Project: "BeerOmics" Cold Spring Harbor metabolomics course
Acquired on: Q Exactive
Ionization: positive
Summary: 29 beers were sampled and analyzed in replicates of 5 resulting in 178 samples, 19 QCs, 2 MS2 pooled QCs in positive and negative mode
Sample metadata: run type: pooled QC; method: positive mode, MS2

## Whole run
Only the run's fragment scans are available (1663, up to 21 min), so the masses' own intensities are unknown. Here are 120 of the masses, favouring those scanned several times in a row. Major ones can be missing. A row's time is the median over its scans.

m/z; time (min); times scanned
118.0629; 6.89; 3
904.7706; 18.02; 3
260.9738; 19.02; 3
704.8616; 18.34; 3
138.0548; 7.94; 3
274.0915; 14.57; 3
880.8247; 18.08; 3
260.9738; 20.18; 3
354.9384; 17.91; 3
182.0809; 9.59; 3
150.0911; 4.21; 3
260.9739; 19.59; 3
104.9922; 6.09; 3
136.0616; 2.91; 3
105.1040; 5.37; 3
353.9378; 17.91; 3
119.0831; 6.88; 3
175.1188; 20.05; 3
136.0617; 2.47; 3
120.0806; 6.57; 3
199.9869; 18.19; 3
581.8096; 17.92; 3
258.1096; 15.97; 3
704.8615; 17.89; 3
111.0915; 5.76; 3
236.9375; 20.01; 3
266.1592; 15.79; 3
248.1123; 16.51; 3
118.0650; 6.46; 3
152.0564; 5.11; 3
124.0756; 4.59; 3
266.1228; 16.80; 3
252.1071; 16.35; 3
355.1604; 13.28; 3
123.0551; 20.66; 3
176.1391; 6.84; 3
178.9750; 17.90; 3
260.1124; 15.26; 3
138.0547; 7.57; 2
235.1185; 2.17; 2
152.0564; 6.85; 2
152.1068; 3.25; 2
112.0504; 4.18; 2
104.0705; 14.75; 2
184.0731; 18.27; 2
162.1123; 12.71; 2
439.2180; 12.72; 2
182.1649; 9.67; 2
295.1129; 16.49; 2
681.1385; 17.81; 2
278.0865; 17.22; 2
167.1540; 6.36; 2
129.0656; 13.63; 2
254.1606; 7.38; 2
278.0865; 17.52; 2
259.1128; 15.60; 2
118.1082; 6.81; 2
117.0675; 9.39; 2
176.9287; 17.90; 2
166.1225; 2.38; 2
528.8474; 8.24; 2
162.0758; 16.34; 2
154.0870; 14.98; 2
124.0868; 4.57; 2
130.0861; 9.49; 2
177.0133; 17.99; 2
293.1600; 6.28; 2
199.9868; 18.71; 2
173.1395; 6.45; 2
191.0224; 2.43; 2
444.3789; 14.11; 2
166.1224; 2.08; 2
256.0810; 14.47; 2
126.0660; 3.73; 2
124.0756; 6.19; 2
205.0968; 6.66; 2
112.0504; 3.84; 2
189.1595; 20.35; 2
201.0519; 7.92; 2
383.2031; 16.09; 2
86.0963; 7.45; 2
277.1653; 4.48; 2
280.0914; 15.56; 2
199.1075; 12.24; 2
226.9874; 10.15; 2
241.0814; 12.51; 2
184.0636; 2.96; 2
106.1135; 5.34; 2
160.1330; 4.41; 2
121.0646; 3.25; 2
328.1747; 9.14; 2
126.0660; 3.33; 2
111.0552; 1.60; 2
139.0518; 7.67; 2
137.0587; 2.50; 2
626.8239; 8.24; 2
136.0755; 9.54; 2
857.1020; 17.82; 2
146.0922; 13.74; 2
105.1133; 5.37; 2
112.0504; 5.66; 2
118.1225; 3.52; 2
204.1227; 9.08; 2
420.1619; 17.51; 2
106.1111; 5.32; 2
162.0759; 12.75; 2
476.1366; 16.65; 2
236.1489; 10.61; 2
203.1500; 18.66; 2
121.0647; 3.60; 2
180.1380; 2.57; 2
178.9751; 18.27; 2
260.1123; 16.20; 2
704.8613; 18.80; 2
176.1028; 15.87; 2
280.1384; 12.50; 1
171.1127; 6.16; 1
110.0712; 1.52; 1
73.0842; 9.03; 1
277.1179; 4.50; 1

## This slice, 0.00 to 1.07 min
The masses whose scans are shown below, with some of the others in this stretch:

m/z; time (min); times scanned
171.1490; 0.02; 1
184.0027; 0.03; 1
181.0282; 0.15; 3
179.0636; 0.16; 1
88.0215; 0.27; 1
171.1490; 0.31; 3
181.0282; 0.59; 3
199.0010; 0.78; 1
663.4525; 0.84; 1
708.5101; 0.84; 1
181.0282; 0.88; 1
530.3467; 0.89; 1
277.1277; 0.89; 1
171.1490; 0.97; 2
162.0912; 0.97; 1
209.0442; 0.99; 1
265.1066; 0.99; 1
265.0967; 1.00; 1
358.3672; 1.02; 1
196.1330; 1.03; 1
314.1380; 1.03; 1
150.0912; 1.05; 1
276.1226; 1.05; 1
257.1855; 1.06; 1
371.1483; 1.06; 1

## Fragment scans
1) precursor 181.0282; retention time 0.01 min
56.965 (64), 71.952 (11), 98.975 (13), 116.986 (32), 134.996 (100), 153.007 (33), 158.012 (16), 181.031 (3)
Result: Likely calcium adduct ion: CaC6H9N2O2+. (p = 0.56)

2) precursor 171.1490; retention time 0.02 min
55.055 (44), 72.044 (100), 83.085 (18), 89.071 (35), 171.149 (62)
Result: Likely formula C9H18N2O ([M+H]+, ion C9H19N2O+). (p = 0.88).
Ranked candidates for C9H18N2O [M+H]+: 3-Cyclohexyl-1,1-dimethylurea, CN(C)C(=O)NC1CCCCC1 (0.14); something else (0.86)
Peak assignments: 171.149 = C9H19N2O+ precursor; 89.071 = C3H9N2O+ (loss of C6H10); 83.085 = C6H11+ (loss of C3H8N2O); 72.044 = C3H6NO+ (loss of C6H13N); 55.055 = C4H7+

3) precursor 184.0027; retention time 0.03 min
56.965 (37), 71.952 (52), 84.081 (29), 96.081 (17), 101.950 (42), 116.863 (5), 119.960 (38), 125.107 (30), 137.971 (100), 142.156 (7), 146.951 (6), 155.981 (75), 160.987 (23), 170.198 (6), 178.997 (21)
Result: Reads as inorganic or metal-containing ion. (p = 0.80)

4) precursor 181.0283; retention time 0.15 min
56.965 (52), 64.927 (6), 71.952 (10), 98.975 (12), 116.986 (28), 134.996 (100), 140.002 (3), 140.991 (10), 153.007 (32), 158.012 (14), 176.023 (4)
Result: Likely calcium adduct ion: CaC6H9N2O2+. (p = 0.56)

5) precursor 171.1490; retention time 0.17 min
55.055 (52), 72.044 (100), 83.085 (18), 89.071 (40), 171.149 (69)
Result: Likely 3-Cyclohexyl-1,1-dimethylurea, CN(C)C(=O)NC1CCCCC1 (C9H18N2O, [M+H]+). (p = 0.71).
Ranked candidates for C9H18N2O [M+H]+: 3-Cyclohexyl-1,1-dimethylurea, CN(C)C(=O)NC1CCCCC1 (0.71); something else (0.29)
Peak assignments: 171.149 = C9H19N2O+ precursor; 89.071 = C3H9N2O+ (loss of C6H10); 83.085 = C6H11+ (loss of C3H8N2O); 72.044 = C3H6NO+ (loss of C6H13N); 55.055 = C4H7+

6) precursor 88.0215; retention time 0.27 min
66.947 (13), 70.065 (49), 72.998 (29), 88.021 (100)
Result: Tentative composition C3H6NS+.

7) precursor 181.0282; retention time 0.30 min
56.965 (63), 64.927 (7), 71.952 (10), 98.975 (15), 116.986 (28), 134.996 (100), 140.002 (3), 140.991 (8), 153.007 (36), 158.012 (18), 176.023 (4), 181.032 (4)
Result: Likely calcium adduct ion: CaC6H9N2O2+. (p = 0.56)

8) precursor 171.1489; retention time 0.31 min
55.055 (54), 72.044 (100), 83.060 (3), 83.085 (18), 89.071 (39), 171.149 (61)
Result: Likely 3-Cyclohexyl-1,1-dimethylurea, CN(C)C(=O)NC1CCCCC1 (C9H18N2O, [M+H]+). (p = 0.71).
Ranked candidates for C9H18N2O [M+H]+: 3-Cyclohexyl-1,1-dimethylurea, CN(C)C(=O)NC1CCCCC1 (0.71); something else (0.29)
Peak assignments: 171.149 = C9H19N2O+ precursor; 89.071 = C3H9N2O+ (loss of C6H10); 83.085 = C6H11+ (loss of C3H8N2O); 72.044 = C3H6NO+ (loss of C6H13N); 55.055 = C4H7+

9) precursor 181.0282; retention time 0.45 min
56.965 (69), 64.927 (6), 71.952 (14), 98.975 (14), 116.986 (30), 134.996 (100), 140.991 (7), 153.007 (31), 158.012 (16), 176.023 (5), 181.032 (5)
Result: Likely calcium adduct ion: CaC6H9N2O2+. (p = 0.56)

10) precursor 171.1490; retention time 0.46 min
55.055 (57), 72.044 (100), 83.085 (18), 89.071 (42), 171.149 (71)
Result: Likely 3-Cyclohexyl-1,1-dimethylurea, CN(C)C(=O)NC1CCCCC1 (C9H18N2O, [M+H]+). (p = 0.71).
Ranked candidates for C9H18N2O [M+H]+: 3-Cyclohexyl-1,1-dimethylurea, CN(C)C(=O)NC1CCCCC1 (0.71); something else (0.29)
Peak assignments: 171.149 = C9H19N2O+ precursor; 89.071 = C3H9N2O+ (loss of C6H10); 83.085 = C6H11+ (loss of C3H8N2O); 72.044 = C3H6NO+ (loss of C6H13N); 55.055 = C4H7+

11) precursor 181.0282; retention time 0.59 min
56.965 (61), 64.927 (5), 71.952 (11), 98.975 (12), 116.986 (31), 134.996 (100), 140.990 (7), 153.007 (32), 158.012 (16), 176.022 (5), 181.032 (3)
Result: Likely calcium adduct ion: CaC6H9N2O2+. (p = 0.56)

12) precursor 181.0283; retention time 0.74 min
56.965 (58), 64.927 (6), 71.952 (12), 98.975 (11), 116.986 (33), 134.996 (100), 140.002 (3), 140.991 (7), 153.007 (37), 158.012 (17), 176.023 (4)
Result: Likely calcium adduct ion: CaC6H9N2O2+. (p = 0.56)

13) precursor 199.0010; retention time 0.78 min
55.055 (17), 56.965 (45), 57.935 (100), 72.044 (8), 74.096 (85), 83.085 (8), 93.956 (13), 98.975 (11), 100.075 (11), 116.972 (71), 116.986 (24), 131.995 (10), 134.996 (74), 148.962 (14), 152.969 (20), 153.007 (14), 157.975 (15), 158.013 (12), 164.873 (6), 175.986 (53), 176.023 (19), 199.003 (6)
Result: Reads as inorganic or metal-containing ion. (p = 0.80)

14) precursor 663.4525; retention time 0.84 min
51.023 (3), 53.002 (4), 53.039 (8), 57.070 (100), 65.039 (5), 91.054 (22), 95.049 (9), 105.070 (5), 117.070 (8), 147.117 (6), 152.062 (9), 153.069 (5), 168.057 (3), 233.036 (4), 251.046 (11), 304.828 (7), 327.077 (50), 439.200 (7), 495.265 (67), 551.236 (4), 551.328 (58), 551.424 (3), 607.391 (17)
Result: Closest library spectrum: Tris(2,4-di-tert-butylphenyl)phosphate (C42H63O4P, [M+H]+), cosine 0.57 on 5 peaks; too weak to name it. Ranked ion formulas (unconfirmed): C42H64O4P+ 0.51. Top candidate: [M+H]+ of C42H63O4P. Under C42H64O4P+: peaks explained: 607.391 C38H56O4P+, 551.328 C34H48O4P+, 495.265 C30H40O4P+, 327.077 C18H16O4P+, 251.046 C12H12O4P+, 233.036 C12H10O3P+, 153.069 C12H9+, 147.117 C11H15+, 117.070 C9H9+, 105.070 C8H9+, 95.049 C6H7O+, 91.054 C7H7+, 65.039 C5H5+, 57.070 C4H9+, 53.039 C4H5+. Neutral losses: C4H8 to 607.391.

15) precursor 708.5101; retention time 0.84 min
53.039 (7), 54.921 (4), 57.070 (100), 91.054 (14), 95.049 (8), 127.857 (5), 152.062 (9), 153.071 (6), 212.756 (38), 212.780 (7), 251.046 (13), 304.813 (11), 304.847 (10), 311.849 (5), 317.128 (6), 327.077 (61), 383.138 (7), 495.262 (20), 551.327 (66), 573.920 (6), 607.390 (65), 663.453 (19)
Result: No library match. No confident formula. Neutral losses: C2H7N to 663.453. Small ions: 95.049 C6H7O+, 91.054 C7H7+, 57.070 C4H9+, 53.039 C4H5+.

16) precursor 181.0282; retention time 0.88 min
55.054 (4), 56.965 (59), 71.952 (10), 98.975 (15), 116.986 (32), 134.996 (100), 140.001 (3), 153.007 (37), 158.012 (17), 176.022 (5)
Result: Likely calcium adduct ion: CaC6H9N2O2+. (p = 0.56)

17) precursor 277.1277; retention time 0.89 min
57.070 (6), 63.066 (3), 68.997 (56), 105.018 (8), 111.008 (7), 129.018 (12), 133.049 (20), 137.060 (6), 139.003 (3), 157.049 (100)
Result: Neutral formula C12H20O7 ([M+H]+); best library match Triethyl citrate, SMILES CCOC(=O)CC(O)(CC(=O)OCC)C(=O)OCC. Isomers are not excluded. Belongs to Carboxylic acids and derivatives.
Peak assignments: 157.049 = C7H9O4+; 133.049 = C5H9O4+; 129.018 = C5H5O4+; 111.008 = C5H3O3+; 105.018 = C3H5O4+; 68.997 = C3HO2+

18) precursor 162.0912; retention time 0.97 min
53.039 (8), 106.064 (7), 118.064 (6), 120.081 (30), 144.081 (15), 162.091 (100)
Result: The ion is C10H12NO+. (p = 1.00).
Peak assignments: 162.091 = C10H12NO+ precursor; 144.081 = C10H10N+ (loss of H2O); 120.081 = C8H10N+ (loss of C2H2O); 106.064 = C7H8N+ (loss of C3H4O); 53.039 = C4H5+

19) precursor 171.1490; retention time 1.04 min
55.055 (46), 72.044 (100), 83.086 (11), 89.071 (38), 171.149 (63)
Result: Likely formula C9H18N2O ([M+H]+, ion C9H19N2O+). (p = 0.98).
Ranked candidates for C9H18N2O [M+H]+: 3-Cyclohexyl-1,1-dimethylurea, CN(C)C(=O)NC1CCCCC1 (0.26); something else (0.74)
Peak assignments: 171.149 = C9H19N2O+ precursor; 89.071 = C3H9N2O+ (loss of C6H10); 83.086 = C6H11+ (loss of C3H8N2O); 72.044 = C3H6NO+ (loss of C6H13N); 55.055 = C4H7+

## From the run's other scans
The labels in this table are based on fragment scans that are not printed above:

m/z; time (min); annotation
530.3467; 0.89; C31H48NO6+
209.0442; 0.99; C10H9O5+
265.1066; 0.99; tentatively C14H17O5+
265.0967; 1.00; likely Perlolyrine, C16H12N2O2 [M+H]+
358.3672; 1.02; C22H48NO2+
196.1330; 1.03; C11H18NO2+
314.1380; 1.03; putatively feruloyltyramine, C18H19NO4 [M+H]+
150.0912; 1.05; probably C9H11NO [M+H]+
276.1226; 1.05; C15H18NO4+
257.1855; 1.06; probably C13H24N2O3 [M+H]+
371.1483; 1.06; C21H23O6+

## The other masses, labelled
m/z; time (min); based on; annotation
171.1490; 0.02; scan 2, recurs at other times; probably C9H18N2O [M+H]+ (perhaps background, or a peak's tail)
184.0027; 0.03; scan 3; probably an inorganic or metal-containing ion
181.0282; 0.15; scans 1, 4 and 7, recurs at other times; probably a calcium adduct ion (perhaps background, or a peak's tail)
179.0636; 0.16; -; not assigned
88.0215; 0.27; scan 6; tentatively C3H6NS+
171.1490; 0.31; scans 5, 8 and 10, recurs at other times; likely 3-Cyclohexyl-1,1-dimethylurea, C9H18N2O [M+H]+ (perhaps background, or a peak's tail)
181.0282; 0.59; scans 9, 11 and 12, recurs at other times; probably a calcium adduct ion (perhaps background, or a peak's tail)
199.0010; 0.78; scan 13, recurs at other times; probably an inorganic or metal-containing ion (perhaps background, or a peak's tail)
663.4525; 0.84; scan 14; not assigned
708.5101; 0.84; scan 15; not assigned
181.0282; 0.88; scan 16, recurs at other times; probably a calcium adduct ion (perhaps background, or a peak's tail)
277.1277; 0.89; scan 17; putatively Triethyl citrate, C12H20O7 [M+H]+, usually a lab contaminant
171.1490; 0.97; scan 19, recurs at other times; probably C9H18N2O [M+H]+ (perhaps background, or a peak's tail)
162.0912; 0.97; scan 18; C10H12NO+